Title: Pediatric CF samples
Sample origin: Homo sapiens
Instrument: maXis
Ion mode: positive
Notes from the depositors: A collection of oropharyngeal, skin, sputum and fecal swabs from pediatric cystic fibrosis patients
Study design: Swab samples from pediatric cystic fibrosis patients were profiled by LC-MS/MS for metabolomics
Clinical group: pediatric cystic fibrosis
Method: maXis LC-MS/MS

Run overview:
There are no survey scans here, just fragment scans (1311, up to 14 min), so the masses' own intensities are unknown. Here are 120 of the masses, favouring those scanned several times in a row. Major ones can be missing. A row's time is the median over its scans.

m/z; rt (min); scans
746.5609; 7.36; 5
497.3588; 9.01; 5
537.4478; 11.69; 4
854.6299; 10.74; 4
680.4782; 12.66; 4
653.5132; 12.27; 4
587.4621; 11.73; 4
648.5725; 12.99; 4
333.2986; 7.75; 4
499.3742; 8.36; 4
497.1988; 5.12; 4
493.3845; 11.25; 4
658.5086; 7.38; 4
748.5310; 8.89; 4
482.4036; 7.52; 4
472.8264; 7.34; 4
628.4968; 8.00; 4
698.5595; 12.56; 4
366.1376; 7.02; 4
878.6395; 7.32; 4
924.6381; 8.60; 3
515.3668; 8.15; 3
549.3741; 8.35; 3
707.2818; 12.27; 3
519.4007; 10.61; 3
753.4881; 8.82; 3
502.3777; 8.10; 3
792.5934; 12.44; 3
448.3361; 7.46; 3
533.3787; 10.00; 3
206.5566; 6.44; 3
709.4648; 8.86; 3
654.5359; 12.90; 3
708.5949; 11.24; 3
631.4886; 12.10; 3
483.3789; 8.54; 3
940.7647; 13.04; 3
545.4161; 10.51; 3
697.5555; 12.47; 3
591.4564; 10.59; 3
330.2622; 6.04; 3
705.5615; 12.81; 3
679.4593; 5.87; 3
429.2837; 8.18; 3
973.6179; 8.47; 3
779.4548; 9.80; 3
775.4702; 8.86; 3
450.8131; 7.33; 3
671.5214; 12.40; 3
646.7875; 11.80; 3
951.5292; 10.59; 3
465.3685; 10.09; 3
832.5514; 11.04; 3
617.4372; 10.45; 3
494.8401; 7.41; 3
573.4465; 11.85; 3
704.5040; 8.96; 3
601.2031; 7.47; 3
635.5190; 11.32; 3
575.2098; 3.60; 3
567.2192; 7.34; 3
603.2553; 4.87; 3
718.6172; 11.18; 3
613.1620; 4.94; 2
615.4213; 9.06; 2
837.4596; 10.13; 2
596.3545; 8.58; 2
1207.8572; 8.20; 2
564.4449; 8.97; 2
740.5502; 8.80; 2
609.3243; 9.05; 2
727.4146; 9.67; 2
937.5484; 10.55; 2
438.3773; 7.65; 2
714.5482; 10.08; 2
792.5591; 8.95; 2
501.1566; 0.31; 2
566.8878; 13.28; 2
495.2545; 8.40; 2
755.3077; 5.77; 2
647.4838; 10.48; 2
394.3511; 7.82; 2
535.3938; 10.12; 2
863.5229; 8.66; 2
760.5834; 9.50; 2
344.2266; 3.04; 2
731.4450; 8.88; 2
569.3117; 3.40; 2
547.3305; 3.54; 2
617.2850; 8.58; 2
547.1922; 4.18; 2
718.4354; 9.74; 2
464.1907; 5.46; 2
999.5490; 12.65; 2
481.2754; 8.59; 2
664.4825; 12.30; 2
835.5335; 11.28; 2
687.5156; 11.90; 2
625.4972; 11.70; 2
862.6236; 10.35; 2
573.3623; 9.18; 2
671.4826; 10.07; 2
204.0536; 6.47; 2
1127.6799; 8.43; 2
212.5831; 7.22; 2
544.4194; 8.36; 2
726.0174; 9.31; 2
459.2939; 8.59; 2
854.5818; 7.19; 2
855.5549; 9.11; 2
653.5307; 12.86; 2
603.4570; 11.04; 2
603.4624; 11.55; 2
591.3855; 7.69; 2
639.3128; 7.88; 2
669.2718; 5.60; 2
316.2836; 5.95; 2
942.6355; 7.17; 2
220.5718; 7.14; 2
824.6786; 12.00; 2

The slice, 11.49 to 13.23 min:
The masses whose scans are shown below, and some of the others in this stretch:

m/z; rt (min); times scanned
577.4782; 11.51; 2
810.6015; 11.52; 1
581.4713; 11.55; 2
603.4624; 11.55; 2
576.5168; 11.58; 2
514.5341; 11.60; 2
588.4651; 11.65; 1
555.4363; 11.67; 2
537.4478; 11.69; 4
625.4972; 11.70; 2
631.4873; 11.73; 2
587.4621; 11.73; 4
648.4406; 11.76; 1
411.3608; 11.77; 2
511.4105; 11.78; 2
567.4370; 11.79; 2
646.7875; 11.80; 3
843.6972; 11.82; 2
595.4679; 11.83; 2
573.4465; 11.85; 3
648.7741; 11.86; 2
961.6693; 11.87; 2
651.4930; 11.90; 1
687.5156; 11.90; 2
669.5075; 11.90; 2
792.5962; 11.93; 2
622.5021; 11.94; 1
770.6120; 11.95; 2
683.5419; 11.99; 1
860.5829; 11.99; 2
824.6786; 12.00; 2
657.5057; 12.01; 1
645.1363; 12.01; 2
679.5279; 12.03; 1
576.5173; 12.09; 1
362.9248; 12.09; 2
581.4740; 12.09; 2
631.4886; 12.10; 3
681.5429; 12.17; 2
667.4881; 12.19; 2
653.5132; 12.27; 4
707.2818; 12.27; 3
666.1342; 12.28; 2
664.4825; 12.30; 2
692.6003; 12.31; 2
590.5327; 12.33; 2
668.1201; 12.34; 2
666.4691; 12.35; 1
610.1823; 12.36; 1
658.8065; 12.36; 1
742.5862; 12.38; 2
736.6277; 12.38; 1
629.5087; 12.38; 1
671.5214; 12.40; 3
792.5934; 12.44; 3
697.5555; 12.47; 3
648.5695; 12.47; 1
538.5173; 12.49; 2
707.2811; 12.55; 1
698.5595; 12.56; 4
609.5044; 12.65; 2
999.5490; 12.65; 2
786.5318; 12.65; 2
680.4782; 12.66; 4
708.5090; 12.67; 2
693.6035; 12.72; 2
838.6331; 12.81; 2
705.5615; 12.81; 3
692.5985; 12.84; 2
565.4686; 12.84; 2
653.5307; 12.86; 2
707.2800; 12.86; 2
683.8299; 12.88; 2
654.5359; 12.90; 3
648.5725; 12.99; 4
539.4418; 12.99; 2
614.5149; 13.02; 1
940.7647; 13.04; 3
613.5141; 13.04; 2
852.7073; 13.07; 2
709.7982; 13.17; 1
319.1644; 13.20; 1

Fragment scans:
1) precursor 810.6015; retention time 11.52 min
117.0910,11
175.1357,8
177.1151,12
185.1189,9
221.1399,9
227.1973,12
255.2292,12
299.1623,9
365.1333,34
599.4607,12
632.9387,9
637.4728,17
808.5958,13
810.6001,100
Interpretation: Best ion formula, uncertain: C46H85NO8P+. A better scan would help confirm this.

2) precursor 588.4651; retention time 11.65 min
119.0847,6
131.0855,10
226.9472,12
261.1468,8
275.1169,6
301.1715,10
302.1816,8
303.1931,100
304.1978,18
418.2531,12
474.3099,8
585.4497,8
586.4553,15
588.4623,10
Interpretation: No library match. No formula scored well. By mass alone: 131.0855 C10H11+, 119.0847 C9H11+.

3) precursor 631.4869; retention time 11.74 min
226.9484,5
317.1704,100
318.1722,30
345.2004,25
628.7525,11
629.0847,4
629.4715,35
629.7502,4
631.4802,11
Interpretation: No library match. Ranked ion formulas (unconfirmed): C34H67N2O8+, score 0.31.

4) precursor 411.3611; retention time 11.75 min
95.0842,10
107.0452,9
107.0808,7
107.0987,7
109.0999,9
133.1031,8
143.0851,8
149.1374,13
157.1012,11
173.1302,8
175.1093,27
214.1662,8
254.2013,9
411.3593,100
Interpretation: Best ion formula, uncertain: C29H47O+.

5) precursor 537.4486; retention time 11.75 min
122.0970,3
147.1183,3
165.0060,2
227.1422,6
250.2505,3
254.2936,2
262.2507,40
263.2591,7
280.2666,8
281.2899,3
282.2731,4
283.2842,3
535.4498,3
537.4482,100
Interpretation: Best ion formula, uncertain: C31H62NaO5+. This ion alone may not settle the call.

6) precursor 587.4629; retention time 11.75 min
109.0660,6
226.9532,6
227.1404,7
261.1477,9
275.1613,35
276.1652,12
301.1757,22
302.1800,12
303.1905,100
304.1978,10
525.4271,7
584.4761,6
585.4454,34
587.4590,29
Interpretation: Best ion formula, uncertain: C37H63O5+. A better scan would help confirm this. Much of the strong signal is not assigned to this ion.

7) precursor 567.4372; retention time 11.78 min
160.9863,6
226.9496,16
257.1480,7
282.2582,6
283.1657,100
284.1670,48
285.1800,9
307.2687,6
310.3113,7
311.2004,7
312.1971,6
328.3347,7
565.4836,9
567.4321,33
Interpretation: Best ion formula, uncertain: C37H59O4+. A better scan would help confirm this. Much of the strong signal is not assigned to this ion.

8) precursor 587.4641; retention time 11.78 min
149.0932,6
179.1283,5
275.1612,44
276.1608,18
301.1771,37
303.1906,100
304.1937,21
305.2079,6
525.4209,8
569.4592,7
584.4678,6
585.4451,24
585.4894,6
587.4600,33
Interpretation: Composition C37H63O5+; not identified further. A better scan would help confirm this. Much of the strong signal is not assigned to this ion.

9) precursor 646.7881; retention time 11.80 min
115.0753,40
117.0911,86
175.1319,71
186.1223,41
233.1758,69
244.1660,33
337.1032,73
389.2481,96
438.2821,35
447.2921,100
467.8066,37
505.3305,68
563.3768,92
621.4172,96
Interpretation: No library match. No formula scored well. By mass alone: 117.0911 C6H13O2+, 115.0753 C6H11O2+.

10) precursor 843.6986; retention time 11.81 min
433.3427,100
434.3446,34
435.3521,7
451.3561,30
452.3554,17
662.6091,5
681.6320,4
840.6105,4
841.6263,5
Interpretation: Best ion formula, uncertain: C58H92NaO2+. Estimated probability 0.85.
Peaks:
m/z 451.3561 C31H47O2+
m/z 433.3427 C29H46NaO+

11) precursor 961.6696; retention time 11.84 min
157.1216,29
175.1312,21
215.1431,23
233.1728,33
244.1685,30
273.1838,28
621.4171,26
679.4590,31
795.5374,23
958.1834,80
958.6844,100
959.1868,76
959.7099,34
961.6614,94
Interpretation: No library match. No formula scored well.

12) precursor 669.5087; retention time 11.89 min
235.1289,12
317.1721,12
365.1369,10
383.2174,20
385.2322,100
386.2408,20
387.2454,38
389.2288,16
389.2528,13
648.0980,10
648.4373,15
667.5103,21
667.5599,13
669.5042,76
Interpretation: Best ion formula, uncertain: C42H69O6+. A better scan would help confirm this. Much of the strong signal is not assigned to this ion.

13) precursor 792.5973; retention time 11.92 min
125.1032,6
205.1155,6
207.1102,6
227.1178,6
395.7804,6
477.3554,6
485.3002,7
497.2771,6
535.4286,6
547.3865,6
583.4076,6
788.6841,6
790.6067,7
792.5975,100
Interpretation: Best ion formula, uncertain: C44H83NNaO9+. This ion alone may not settle the call.

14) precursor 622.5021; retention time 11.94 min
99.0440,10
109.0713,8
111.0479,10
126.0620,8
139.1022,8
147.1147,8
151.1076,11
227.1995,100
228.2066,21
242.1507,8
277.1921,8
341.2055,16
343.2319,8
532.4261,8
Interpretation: Best ion formula, uncertain: C37H68NO6+. Estimated probability 0.80.
Peaks:
m/z 227.1995 C14H27O2+
m/z 99.0440 C5H7O2+

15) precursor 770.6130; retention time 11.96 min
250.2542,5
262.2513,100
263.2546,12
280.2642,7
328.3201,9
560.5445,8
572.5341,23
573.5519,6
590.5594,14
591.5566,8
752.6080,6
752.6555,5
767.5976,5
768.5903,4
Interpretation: Likely formula C44H83NO9 ([M+H]+, ion C44H84NO9+). Estimated probability 0.98.
Peaks:
m/z 328.3201 C20H42NO2+
m/z 280.2642 C18H34NO+
m/z 262.2513 C18H32N+

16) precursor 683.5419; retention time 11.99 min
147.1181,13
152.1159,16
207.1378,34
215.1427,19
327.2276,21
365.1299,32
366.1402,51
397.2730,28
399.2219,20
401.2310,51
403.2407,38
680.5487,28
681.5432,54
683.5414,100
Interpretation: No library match. No formula scored well.

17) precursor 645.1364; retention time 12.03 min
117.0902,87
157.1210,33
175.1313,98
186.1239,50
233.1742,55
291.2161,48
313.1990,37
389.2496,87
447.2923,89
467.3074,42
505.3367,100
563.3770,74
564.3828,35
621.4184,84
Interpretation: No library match. No formula scored well.

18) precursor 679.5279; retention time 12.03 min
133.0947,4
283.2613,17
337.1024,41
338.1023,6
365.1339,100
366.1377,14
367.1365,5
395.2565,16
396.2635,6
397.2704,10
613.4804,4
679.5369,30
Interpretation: Best ion formula, uncertain: C44H71O5+. This ion alone may not settle the call.

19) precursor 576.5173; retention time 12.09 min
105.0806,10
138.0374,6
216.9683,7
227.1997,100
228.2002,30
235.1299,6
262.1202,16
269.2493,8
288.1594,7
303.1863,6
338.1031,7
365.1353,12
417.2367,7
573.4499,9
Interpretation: Likely formula C33H66O6 ([M+NH4]+, ion C33H70NO6+). A better scan would help confirm this. Estimated probability 0.84.
Peaks:
m/z 227.1997 C14H27O2+
Ranked candidates for C33H66O6 [M+NH4]+:
0.41 2-[2-[2-(2-tridecoxyethoxy)ethoxy]ethoxy]ethyl dodecanoate, CCCCCCCCCCCCCOCCOCCOCCOCCOC(=O)CCCCCCCCCCC
0.59 none of these

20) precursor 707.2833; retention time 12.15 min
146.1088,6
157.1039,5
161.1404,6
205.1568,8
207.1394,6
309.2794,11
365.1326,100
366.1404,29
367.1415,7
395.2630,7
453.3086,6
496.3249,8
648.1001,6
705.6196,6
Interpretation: Best ion formula, uncertain: C40H44NaO10+. A better scan would help confirm this. Estimated probability 0.70.
Peaks:
m/z 366.1404 C29H18+•
m/z 365.1326 C29H17+
m/z 205.1568 C12H22NaO+

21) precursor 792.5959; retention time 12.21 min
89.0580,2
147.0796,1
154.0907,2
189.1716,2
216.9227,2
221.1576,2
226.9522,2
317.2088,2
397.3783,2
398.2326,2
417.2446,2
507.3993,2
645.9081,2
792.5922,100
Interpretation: Best ion formula, uncertain: C44H83NNaO9+. This ion alone may not settle the call.

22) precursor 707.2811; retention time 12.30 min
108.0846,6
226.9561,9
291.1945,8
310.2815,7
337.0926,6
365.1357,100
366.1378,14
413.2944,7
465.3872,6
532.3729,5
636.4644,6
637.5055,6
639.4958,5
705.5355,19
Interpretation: Best ion formula, uncertain: C40H44NaO10+. Estimated probability 0.57.
Peaks:
m/z 337.0926 C16H17O8+
m/z 291.1945 C18H27O3+

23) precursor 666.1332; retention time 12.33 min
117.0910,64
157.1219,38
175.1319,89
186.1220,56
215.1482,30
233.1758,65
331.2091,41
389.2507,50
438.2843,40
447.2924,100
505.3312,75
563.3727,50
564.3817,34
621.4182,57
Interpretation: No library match. No formula scored well. By mass alone: 157.1219 C9H17O2+, 117.0910 C6H13O2+.

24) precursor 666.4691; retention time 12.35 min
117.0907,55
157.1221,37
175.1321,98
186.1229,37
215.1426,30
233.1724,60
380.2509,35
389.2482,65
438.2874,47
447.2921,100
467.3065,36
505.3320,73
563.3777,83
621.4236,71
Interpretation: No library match. No formula scored well. By mass alone: 157.1221 C9H17O2+, 117.0907 C6H13O2+.

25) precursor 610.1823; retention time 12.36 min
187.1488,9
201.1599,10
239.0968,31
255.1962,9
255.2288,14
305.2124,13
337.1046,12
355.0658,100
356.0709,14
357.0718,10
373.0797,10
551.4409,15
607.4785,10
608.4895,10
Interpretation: Reads as siloxane background ion. A better scan would help confirm this. Estimated probability 0.93.

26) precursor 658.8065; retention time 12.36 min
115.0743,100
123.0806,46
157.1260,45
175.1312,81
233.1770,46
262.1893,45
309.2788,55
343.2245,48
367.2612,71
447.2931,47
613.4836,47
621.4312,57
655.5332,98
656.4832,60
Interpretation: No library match. No formula scored well. By mass alone: 123.0806 C8H11O+.

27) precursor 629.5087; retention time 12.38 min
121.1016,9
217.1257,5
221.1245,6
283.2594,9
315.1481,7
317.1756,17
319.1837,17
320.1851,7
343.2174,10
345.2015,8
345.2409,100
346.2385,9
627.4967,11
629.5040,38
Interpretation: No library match. No formula scored well. By mass alone: 121.1016 C9H13+.

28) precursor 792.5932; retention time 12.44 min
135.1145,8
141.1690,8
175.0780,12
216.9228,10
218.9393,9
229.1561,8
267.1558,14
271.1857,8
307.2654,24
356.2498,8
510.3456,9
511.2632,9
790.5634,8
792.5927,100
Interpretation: Best ion formula, uncertain: C44H83NNaO9+. This ion alone may not settle the call.

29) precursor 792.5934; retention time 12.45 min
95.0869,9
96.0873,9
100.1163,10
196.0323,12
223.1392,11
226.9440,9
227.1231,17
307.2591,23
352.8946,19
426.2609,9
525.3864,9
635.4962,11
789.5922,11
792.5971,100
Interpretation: A weak lead: HexCer 38:2;O3, C44H83NO9, [M+Na]+. This ion alone may not settle the call. Estimated probability 0.68.
Peaks:
m/z 792.5971 C44H83NNaO9+ (precursor)
m/z 307.2591 C18H36NaO2+

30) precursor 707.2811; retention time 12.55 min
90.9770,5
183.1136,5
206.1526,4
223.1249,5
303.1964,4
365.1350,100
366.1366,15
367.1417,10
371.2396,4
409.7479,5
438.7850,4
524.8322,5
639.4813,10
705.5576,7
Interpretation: Best ion formula, uncertain: C40H44NaO10+. Estimated probability 0.66.
Peaks:
m/z 365.1350 C20H22NaO5+

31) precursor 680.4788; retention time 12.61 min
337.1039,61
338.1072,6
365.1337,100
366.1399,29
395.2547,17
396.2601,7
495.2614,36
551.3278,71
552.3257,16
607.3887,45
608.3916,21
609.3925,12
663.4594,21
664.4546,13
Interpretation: Best ion formula, uncertain: C42H67NO4P+. A better scan would help confirm this.

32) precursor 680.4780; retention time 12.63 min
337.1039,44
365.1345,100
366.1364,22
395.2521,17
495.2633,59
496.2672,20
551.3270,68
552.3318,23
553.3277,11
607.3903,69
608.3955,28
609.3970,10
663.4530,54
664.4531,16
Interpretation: Best ion formula, uncertain: C42H67NO4P+. Estimated probability 0.84. Class: Organic phosphoric acids and derivatives. A better scan would help confirm this.
Peaks:
m/z 663.4530 C42H64O4P+ (loss of NH3)
m/z 607.3903 C38H56O4P+ (loss of C4H11N)
m/z 553.3277 C33H48NO4P+•
m/z 551.3270 C34H48O4P+
m/z 495.2633 C30H40O4P+

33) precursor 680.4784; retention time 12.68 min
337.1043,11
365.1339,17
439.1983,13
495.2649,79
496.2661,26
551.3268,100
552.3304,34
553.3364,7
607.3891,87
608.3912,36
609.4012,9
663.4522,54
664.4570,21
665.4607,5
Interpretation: [M+NH4]+ of C42H63O4P, probably Tris(2,4-di-tert-butylphenyl)phosphate, CC(C)(C)c1ccc(OP(=O)(Oc2ccc(C(C)(C)C)cc2C(C)(C)C)Oc2ccc(C(C)(C)C)cc2C(C)(C)C)c(C(C)(C)C)c1. Estimated probability 0.80. Class: Organic phosphoric acids and derivatives.
Peaks:
m/z 663.4522 C42H64O4P+ (loss of NH3)
m/z 607.3891 C38H56O4P+ (loss of C4H11N)
m/z 551.3268 C34H48O4P+
m/z 495.2649 C30H40O4P+
Ranked candidates for C42H63O4P [M+NH4]+:
0.80 Tris(2,4-di-tert-butylphenyl)phosphate, CC(C)(C)c1ccc(OP(=O)(Oc2ccc(C(C)(C)C)cc2C(C)(C)C)Oc2ccc(C(C)(C)C)cc2C(C)(C)C)c(C(C)(C)C)c1
0.20 none of these

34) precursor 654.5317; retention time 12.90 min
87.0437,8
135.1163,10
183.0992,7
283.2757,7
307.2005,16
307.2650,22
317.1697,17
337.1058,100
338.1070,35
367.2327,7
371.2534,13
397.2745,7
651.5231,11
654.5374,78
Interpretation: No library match. No formula scored well. By mass alone: 135.1163 C10H15+, 87.0437 C4H7O2+.

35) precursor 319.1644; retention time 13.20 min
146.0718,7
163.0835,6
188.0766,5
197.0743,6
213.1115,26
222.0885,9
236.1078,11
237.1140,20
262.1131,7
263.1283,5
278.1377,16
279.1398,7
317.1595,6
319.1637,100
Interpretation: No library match. Ranked ion formulas (unconfirmed): C17H23N2O4+, score 0.27.

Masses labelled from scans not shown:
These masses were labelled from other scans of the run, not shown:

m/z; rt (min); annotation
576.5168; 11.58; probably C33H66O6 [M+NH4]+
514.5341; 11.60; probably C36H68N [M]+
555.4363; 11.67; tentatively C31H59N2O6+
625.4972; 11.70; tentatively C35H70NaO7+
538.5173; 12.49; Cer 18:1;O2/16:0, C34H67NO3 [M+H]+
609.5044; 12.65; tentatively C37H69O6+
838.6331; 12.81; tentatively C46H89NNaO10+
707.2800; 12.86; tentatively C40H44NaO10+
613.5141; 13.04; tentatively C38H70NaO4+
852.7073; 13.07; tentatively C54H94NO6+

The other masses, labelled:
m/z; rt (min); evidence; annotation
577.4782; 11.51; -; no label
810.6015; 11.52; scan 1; tentatively C46H85NO8P+
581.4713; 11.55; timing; probably [M+Na]+ of the molecule that gives 576.5168 (C33H66O6)
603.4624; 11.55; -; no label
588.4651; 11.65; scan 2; no label
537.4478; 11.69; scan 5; tentatively C31H62NaO5+
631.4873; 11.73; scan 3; no label
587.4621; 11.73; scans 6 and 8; tentatively C37H63O5+ (the spectrum may be mixed)
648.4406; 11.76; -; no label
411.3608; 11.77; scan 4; tentatively C29H47O+
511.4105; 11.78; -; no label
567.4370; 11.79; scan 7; tentatively C37H59O4+ (the spectrum may be mixed)
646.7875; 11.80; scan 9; no label
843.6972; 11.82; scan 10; tentatively C58H92NaO2+
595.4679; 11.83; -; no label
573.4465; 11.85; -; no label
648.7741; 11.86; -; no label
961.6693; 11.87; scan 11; no label
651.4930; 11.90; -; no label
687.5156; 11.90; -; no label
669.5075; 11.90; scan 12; tentatively C42H69O6+ (the spectrum may be mixed)
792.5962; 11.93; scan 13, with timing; probably [M+Na]+ of the molecule that gives 770.6120 (C44H83NO9)
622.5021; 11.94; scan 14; tentatively C37H68NO6+
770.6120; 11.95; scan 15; probably C44H83NO9 [M+H]+
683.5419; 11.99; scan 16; no label
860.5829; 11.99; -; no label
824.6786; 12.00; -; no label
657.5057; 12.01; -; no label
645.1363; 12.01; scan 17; no label
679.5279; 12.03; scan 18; tentatively C44H71O5+
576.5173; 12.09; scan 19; probably C33H66O6 [M+NH4]+
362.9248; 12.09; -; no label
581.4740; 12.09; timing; probably [M+Na]+ of the molecule that gives 576.5173 (C33H66O6)
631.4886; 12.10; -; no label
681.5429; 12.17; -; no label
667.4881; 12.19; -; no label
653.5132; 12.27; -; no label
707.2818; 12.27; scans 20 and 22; tentatively C40H44NaO10+
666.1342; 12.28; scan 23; no label
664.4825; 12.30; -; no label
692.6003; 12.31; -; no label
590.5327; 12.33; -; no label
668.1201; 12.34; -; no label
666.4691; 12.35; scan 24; no label
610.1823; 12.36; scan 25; probably a siloxane background ion
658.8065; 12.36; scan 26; no label
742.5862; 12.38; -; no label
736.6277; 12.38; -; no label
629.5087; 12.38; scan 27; no label
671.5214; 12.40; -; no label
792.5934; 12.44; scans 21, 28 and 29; tentatively HexCer 38:2;O3, C44H83NO9 [M+Na]+
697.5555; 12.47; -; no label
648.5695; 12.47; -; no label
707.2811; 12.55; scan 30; tentatively C40H44NaO10+
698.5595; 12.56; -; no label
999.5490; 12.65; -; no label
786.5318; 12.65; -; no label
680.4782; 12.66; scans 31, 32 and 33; likely Tris(2,4-di-tert-butylphenyl)phosphate, C42H63O4P [M+NH4]+, usually a lab contaminant
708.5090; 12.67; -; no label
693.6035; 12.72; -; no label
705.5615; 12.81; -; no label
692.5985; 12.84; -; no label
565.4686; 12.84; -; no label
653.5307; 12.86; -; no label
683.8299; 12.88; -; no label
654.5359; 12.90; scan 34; no label
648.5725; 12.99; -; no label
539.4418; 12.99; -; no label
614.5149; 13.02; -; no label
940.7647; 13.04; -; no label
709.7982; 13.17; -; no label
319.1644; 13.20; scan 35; no label

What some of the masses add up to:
- At 11.58 min, 2 masses probably come from one molecule, C33H66O6: 576.5168 [M+NH4]+ and 581.4713 [M+Na]+.
- At 11.95 min, 2 masses probably come from one molecule, C44H83NO9: 770.6120 [M+H]+ and 792.5962 [M+Na]+.
- At 12.09 min, 2 masses probably come from one molecule, C33H66O6: 576.5173 [M+NH4]+ and 581.4740 [M+Na]+.